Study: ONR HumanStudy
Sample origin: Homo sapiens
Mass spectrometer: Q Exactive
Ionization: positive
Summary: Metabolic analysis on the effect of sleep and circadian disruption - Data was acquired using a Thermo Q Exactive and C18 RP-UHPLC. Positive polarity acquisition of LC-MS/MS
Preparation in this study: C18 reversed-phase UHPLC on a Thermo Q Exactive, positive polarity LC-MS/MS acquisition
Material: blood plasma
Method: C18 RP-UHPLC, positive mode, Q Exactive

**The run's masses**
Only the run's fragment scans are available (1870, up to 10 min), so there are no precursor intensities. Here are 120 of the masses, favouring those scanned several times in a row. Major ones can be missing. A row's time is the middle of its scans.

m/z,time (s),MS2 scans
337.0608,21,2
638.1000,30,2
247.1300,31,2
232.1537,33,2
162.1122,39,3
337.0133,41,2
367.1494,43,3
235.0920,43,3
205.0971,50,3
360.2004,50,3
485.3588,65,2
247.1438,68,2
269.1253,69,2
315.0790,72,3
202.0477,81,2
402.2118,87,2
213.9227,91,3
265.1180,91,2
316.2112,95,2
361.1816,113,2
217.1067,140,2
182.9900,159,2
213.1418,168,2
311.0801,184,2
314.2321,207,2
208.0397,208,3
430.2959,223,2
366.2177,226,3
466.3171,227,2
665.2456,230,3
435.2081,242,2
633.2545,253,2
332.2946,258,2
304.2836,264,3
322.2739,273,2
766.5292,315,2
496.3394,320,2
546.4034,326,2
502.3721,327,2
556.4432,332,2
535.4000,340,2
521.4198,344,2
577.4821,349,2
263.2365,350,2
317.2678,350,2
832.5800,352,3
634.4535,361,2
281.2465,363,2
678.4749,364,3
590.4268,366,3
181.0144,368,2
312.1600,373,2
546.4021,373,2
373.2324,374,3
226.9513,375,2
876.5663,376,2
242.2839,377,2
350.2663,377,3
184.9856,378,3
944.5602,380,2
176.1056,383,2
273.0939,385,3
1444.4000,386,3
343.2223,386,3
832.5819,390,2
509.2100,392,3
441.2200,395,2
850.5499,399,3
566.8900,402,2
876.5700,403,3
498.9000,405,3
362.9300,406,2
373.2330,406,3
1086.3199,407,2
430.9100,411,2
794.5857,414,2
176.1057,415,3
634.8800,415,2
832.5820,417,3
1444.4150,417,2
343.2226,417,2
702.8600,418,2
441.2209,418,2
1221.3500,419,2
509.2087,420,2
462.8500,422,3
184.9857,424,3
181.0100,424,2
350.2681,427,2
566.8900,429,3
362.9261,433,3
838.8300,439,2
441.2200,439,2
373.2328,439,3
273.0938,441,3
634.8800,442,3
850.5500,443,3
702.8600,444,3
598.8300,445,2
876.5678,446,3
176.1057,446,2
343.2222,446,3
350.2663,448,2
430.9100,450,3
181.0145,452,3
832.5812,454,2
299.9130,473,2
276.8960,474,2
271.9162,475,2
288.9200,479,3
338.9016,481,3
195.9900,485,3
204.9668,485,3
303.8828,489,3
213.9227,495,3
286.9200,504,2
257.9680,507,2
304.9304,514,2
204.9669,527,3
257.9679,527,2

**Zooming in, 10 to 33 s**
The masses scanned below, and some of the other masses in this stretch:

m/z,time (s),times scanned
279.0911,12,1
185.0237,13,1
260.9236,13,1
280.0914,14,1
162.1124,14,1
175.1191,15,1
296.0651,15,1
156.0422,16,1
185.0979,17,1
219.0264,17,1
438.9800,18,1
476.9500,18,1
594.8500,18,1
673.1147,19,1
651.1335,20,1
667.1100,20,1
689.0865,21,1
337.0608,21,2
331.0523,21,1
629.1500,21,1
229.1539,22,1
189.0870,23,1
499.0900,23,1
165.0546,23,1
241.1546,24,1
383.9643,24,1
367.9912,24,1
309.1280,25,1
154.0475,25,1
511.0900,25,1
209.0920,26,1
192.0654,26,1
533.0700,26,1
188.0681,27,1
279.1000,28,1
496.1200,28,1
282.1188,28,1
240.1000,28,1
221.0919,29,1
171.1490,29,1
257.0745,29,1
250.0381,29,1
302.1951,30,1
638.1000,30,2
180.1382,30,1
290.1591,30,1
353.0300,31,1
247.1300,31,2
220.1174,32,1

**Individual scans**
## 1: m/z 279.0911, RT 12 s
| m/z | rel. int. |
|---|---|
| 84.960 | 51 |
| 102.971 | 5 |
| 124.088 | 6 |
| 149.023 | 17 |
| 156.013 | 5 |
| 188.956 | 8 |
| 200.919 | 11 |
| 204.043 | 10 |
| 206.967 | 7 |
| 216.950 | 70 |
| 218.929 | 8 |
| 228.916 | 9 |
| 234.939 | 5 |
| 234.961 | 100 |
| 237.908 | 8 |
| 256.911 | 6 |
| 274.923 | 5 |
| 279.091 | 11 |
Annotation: Tentative composition C18H16OP+. Much of the strong signal is not assigned to this ion.

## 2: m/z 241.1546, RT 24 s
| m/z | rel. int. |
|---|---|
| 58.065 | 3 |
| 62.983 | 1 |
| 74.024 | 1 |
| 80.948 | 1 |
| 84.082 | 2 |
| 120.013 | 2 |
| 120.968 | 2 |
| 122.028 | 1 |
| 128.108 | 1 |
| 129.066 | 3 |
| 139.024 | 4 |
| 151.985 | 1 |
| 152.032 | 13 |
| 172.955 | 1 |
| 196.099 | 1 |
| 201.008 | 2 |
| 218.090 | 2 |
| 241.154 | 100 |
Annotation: Tentative composition C12H21N2O3+. This scan alone may not settle the call.

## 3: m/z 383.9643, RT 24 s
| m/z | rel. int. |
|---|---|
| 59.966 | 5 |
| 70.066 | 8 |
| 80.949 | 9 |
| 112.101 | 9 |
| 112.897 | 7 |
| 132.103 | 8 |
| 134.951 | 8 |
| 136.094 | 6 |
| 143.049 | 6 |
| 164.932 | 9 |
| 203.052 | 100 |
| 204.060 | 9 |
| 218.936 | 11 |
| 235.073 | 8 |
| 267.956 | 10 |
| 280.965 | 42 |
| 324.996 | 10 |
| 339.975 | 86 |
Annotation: Losses from the precursor: CO2 to 339.975. Fragments with one fitting formula: 70.066 C4H8N+. No formula scored well. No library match.

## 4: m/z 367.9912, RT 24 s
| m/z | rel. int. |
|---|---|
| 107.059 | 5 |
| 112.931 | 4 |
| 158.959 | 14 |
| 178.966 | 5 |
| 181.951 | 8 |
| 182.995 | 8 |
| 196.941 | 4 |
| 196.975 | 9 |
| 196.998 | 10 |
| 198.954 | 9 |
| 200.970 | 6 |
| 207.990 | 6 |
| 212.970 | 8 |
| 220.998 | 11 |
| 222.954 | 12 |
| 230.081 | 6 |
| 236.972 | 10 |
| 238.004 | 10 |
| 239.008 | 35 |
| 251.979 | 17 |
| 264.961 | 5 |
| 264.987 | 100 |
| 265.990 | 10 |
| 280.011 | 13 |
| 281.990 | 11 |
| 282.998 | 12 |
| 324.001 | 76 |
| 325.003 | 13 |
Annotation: Reads as metal adduct ion. Confidence 0.78.

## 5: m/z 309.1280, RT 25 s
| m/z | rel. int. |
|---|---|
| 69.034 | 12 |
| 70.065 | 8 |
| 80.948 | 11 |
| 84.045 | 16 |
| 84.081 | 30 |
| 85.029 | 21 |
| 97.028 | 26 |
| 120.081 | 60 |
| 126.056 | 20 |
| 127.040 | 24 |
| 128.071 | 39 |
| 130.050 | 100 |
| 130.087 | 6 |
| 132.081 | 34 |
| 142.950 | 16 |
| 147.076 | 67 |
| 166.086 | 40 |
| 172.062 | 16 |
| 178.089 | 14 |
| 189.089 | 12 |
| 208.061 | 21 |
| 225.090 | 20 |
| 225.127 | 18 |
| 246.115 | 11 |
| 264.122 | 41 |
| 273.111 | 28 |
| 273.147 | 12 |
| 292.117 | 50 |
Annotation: C11H21N2O8+; most likely C11H20N2O8 as [M+H]+. No structure assigned. This scan alone may not settle the call. Confidence 0.85.
Structure candidates for C11H20N2O8 [M+H]+, most likely first:
- NC(=O)CCC(NCC(=O)C(O)C(O)C(O)CO)C(=O)O 0.39
- something else 0.61
Fragment ions:
- m/z 208.061 C10H10NO4+
- m/z 172.062 C10H8N2O+•
- m/z 166.086 C9H12NO2+
- m/z 147.076 C5H11N2O3+
- m/z 132.081 C9H10N+
- m/z 130.087 C6H12NO2+
- m/z 130.050 C5H8NO3+
- m/z 128.071 C6H10NO2+
- m/z 127.040 C9H5N+•
- m/z 120.081 C8H10N+
- m/z 97.028 C5H5O2+
- m/z 85.029 C4H5O2+
- m/z 84.081 C5H10N+
- m/z 84.045 C4H6NO+
- m/z 70.065 C4H8N+
- m/z 69.034 C4H5O+

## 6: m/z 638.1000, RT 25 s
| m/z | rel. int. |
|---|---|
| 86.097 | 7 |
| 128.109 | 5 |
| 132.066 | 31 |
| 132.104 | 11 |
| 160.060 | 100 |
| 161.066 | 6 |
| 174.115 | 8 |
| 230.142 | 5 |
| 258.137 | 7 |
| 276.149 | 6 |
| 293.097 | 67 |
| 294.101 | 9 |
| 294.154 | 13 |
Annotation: Fragments with one fitting formula: 132.066 C5H10NO3+, 86.097 C5H12N+. No formula scored well. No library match.

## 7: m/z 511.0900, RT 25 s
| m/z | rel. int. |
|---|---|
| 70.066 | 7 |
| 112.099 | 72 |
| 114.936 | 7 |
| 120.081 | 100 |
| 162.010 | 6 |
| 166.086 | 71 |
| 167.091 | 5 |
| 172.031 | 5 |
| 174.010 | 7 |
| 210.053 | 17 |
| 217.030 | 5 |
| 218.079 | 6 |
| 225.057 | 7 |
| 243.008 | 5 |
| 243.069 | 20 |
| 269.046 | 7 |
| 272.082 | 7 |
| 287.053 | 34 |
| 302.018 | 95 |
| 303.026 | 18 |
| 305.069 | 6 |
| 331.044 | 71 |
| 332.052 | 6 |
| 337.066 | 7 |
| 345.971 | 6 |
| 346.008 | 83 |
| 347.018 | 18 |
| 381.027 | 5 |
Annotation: Fragments with one fitting formula: 120.081 C8H10N+, 70.066 C4H8N+. Often a marker: 120.081 (phenylalanine immonium); isomers are possible. No formula scored well. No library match.

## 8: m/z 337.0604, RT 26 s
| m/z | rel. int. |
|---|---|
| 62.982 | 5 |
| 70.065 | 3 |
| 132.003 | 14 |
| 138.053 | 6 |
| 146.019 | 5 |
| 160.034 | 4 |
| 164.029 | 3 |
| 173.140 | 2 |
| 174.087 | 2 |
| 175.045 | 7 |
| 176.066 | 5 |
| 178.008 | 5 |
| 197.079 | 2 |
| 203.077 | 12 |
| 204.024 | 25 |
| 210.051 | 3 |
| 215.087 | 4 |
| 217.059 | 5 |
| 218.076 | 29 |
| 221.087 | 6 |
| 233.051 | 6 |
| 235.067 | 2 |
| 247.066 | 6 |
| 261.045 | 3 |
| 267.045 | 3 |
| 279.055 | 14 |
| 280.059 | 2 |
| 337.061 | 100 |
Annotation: Fragments with one fitting formula: 70.065 C4H8N+. Formula candidates: C13H13N4O5S+, score 0.26. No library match.

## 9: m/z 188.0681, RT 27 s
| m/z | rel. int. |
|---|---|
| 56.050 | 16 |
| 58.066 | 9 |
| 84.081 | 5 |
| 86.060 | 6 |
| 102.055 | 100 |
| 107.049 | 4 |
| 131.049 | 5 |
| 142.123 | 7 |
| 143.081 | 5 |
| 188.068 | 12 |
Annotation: Tentative composition C9H11NNaO2+. This spectrum alone may not be enough to confirm it. Confidence 0.73.
Structure candidates for C9H11NO2 [M+Na]+, most likely first:
- Phenylalanine, NC(Cc1ccccc1)C(=O)O 0.29
- 3-amino-3-phenylpropionic acid, NC(CC(=O)O)c1ccccc1 0.10
- something else 0.61
Fragment ions:
- m/z 188.068 precursor
- m/z 131.049 C9H7O+
- m/z 107.049 C7H7O+
- m/z 102.055 C4H8NO2+
- m/z 86.060 C4H8NO+
- m/z 84.081 C5H10N+
- m/z 58.066 C3H8N+
- m/z 56.050 C3H6N+

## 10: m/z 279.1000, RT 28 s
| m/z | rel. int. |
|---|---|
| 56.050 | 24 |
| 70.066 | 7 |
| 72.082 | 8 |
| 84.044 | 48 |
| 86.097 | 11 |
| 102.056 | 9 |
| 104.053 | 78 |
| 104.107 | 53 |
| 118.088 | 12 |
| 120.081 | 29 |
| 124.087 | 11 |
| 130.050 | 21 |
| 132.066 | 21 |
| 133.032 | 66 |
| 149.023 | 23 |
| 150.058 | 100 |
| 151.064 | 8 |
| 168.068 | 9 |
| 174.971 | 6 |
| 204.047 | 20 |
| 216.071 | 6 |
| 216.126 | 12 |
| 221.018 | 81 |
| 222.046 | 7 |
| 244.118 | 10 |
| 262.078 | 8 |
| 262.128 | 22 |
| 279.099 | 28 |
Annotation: Tentatively gamma-Glutamylmethionine, CSCCC(NC(=O)CCC(N)C(=O)O)C(=O)O (C10H18N2O5S, [M+H]+). Confidence 0.65. Class: Carboxylic acids and derivatives.
Structure candidates for C10H18N2O5S [M+H]+, most likely first:
- gamma-Glutamylmethionine, CSCCC(NC(=O)CCC(N)C(=O)O)C(=O)O 0.65
- something else 0.35
Fragment ions:
- m/z 279.099 precursor
- m/z 150.058 C5H12NO2S+
- m/z 149.023 C8H5O3+
- m/z 133.032 C5H9O2S+
- m/z 132.066 C5H10NO3+
- m/z 130.050 C5H8NO3+
- m/z 120.081 C8H10N+
- m/z 104.107 C5H14NO+
- m/z 104.053 C4H10NS+
- m/z 102.056 C4H8NO2+
- m/z 86.097 C5H12N+
- m/z 84.044 C4H6NO+
- m/z 72.082 C4H10N+
- m/z 70.066 C4H8N+
- m/z 56.050 C3H6N+

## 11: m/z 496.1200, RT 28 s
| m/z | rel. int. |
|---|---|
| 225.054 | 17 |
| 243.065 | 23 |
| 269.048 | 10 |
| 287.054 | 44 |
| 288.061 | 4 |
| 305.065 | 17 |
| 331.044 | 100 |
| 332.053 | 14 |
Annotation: Reads as metal adduct ion. Confidence 0.54.

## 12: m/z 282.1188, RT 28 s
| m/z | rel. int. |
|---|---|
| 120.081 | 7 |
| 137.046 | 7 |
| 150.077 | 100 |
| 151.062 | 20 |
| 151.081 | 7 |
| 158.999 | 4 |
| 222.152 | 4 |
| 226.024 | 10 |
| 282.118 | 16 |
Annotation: Tentative composition C11H16N5O4+. Confidence 0.83. Class: Purine nucleosides.
Fragment ions:
- m/z 282.118 precursor
- m/z 151.062 C6H7N4O+
- m/z 150.077 C6H8N5+
- m/z 137.046 C5H5N4O+
- m/z 120.081 C8H10N+

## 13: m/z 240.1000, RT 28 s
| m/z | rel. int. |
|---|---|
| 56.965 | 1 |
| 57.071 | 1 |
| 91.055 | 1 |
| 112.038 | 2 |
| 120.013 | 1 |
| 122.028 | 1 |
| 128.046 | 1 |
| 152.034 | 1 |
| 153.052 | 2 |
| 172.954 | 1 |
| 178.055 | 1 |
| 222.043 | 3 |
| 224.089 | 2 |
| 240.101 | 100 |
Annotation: Fragments with one fitting formula: 91.055 C7H7+, 57.071 C4H9+. Often a marker: 91.055 (benzyl or tropylium); isomers are possible. No formula scored well. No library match.

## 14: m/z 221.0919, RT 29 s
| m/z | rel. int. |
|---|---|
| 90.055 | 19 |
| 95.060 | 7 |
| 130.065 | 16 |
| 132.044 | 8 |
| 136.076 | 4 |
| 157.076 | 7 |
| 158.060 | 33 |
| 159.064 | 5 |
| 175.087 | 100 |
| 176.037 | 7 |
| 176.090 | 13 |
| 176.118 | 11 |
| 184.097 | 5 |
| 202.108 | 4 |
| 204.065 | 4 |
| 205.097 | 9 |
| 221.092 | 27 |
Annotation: C11H13N2O3+; most likely C11H12N2O3 as [M+H]+. No structure assigned. Confidence 0.94.
Structure candidates for C11H12N2O3 [M+H]+, most likely first:
- Oxindolylalanine, NC(CC1C(=O)Nc2ccccc21)C(=O)O 0.52
- 2-(3-amino-2-oxo-3,4-dihydro-1H-quinolin-4-yl)acetic acid, NC1C(=O)Nc2ccccc2C1CC(=O)O 0.04
- something else 0.44
Fragment ions:
- m/z 221.092 precursor
- m/z 204.065 C11H10NO3+
- m/z 175.087 C10H11N2O+
- m/z 158.060 C10H8NO+
- m/z 157.076 C10H9N2+
- m/z 136.076 C8H10NO+
- m/z 132.044 C8H6NO+
- m/z 130.065 C9H8N+
- m/z 95.060 C5H7N2+
- m/z 90.055 C3H8NO2+

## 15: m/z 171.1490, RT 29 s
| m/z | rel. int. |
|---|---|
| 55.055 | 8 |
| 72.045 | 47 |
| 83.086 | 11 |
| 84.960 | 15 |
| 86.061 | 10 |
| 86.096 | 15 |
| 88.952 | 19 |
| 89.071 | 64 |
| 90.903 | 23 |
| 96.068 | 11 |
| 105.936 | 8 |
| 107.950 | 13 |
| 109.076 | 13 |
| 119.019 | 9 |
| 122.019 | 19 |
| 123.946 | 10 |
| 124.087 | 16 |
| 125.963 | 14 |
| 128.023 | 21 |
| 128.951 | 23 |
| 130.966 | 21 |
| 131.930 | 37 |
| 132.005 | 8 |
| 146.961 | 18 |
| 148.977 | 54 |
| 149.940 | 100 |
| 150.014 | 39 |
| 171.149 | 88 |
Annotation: Tentative composition C9H19N2O+. This scan alone may not settle the call. Much of the strong signal is not assigned to this ion.

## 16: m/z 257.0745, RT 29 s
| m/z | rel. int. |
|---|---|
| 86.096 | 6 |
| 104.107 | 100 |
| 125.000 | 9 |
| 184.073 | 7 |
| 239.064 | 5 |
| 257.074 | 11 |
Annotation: Tentatively Ethylenediaminetriacetic acid, O=C(O)CNCCN(CC(=O)O)CC(=O)O (C8H14N2O6, [M+Na]+). Confidence 0.64. Class: Carboxylic acids and derivatives. Another ion of the same compound would help confirm this.
Fragment ions:
- m/z 257.074 precursor
- m/z 239.064 C8H12N2NaO5+
- m/z 104.107 C5H14NO+
- m/z 86.096 C5H12N+

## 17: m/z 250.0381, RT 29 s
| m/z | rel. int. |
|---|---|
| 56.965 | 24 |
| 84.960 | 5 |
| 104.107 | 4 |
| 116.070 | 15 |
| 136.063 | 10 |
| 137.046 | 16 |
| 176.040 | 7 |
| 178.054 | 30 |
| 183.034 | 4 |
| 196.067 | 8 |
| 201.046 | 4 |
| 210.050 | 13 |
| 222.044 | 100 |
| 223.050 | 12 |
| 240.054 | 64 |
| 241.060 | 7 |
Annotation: Probably not a sample metabolite as such: calcium adduct ion, CaC10H12NO4+. Confidence 0.94.

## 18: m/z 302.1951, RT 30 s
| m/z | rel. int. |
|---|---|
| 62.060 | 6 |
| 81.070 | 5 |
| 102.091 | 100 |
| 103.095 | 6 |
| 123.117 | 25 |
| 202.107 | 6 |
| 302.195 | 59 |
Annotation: Tentatively CC1(C)CC(OC(=O)CCC(=O)O)CC(C)(C)N1CCO (C15H27NO5, [M+H]+). Confidence 0.65.
Structure candidates for C15H27NO5 [M+H]+, most likely first:
- CC1(C)CC(OC(=O)CCC(=O)O)CC(C)(C)N1CCO 0.65
- CC1(C)CC(O)CC(C)(C)N1CCOC(=O)CCC(=O)O 0.05
- CCON1C(C)(C)CC(OC(=O)CCC(=O)O)CC1(C)C 0.04
- CC(O)N1C(C)(C)CC(OC(=O)CCC(=O)O)CC1(C)C 0.03
- something else 0.23
Fragment ions:
- m/z 302.195 precursor
- m/z 202.107 C9H16NO4+
- m/z 123.117 C9H15+
- m/z 102.091 C5H12NO+
- m/z 81.070 C6H9+
- m/z 62.060 C2H8NO+

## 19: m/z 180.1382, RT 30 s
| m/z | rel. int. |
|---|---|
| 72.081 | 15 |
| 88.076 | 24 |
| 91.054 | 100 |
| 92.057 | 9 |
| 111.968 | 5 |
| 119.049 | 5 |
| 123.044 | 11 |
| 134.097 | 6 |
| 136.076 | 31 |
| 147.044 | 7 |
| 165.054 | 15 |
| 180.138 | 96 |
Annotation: Tentative composition C11H18NO+. Another ion of the same compound would help confirm this. Confidence 0.52.
Fragment ions:
- m/z 180.138 precursor
- m/z 136.076 C8H10NO+
- m/z 134.097 C9H12N+
- m/z 91.054 C7H7+
- m/z 88.076 C4H10NO+
- m/z 72.081 C4H10N+

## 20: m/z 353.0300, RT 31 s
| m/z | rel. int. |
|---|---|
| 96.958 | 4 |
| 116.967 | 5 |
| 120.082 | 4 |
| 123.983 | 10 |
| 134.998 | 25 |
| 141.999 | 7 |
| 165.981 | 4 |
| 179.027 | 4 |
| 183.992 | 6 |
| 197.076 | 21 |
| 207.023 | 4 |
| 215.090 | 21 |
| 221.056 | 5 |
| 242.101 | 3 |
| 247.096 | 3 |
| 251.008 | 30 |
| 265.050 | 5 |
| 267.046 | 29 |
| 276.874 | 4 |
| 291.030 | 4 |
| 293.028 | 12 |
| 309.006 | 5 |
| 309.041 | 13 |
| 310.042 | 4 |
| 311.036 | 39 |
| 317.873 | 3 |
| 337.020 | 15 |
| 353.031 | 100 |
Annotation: Losses from the precursor: CO2 to 309.041. No formula scored well. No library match.

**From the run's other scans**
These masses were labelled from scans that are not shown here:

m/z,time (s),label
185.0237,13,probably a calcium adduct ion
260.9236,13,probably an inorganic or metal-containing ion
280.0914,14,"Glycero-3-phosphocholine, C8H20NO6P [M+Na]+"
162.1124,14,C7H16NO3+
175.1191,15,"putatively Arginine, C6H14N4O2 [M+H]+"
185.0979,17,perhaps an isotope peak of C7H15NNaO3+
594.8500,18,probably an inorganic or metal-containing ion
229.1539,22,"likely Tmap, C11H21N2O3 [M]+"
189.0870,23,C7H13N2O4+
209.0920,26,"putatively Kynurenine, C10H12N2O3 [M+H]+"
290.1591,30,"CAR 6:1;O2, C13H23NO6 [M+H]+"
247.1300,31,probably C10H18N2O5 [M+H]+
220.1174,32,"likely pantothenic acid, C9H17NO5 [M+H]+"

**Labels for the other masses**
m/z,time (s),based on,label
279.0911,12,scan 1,tentatively C18H16OP+ (the spectrum may be mixed)
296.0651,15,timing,probably [M+K]+ of the molecule that gives 280.0914 (Glycero-3-phosphocholine)
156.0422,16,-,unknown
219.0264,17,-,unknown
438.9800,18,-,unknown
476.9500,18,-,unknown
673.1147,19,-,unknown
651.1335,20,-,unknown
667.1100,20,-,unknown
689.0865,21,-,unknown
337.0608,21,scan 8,unknown
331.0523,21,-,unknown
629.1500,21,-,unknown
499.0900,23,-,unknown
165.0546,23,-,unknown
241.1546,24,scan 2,tentatively C12H21N2O3+
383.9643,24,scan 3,unknown
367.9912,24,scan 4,probably a metal adduct ion
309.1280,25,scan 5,probably C11H20N2O8 [M+H]+
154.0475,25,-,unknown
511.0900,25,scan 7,unknown
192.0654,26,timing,probably [M+H-NH3]+ of the molecule that gives 209.0920 (putatively Kynurenine)
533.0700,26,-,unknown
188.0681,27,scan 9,tentatively C9H11NNaO2+
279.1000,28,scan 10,"tentatively gamma-Glutamylmethionine, C10H18N2O5S [M+H]+"
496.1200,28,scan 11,probably a metal adduct ion
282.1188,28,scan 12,tentatively C11H16N5O4+
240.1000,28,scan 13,unknown
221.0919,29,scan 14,probably C11H12N2O3 [M+H]+
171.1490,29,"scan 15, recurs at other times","tentatively C9H19N2O+ (the spectrum may be mixed) (perhaps background, or a peak's tail)"
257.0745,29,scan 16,"tentatively Ethylenediaminetriacetic acid, C8H14N2O6 [M+Na]+"
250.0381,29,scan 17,probably a calcium adduct ion
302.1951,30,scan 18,"tentatively CC1(C)CC(OC(=O)CCC(=O)O)CC(C)(C)N1CCO, C15H27NO5 [M+H]+, usually a lab contaminant"
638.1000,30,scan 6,unknown
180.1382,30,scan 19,tentatively C11H18NO+
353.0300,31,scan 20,unknown

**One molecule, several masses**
- At 14 s, 2 masses probably come from one molecule, Glycero-3-phosphocholine (C8H20NO6P): 280.0914 [M+Na]+ and 296.0651 [M+K]+.
- At 26 s, 2 masses probably come from one molecule, putatively Kynurenine (C10H12N2O3): 209.0920 [M+H]+ and 192.0654 [M+H-NH3]+.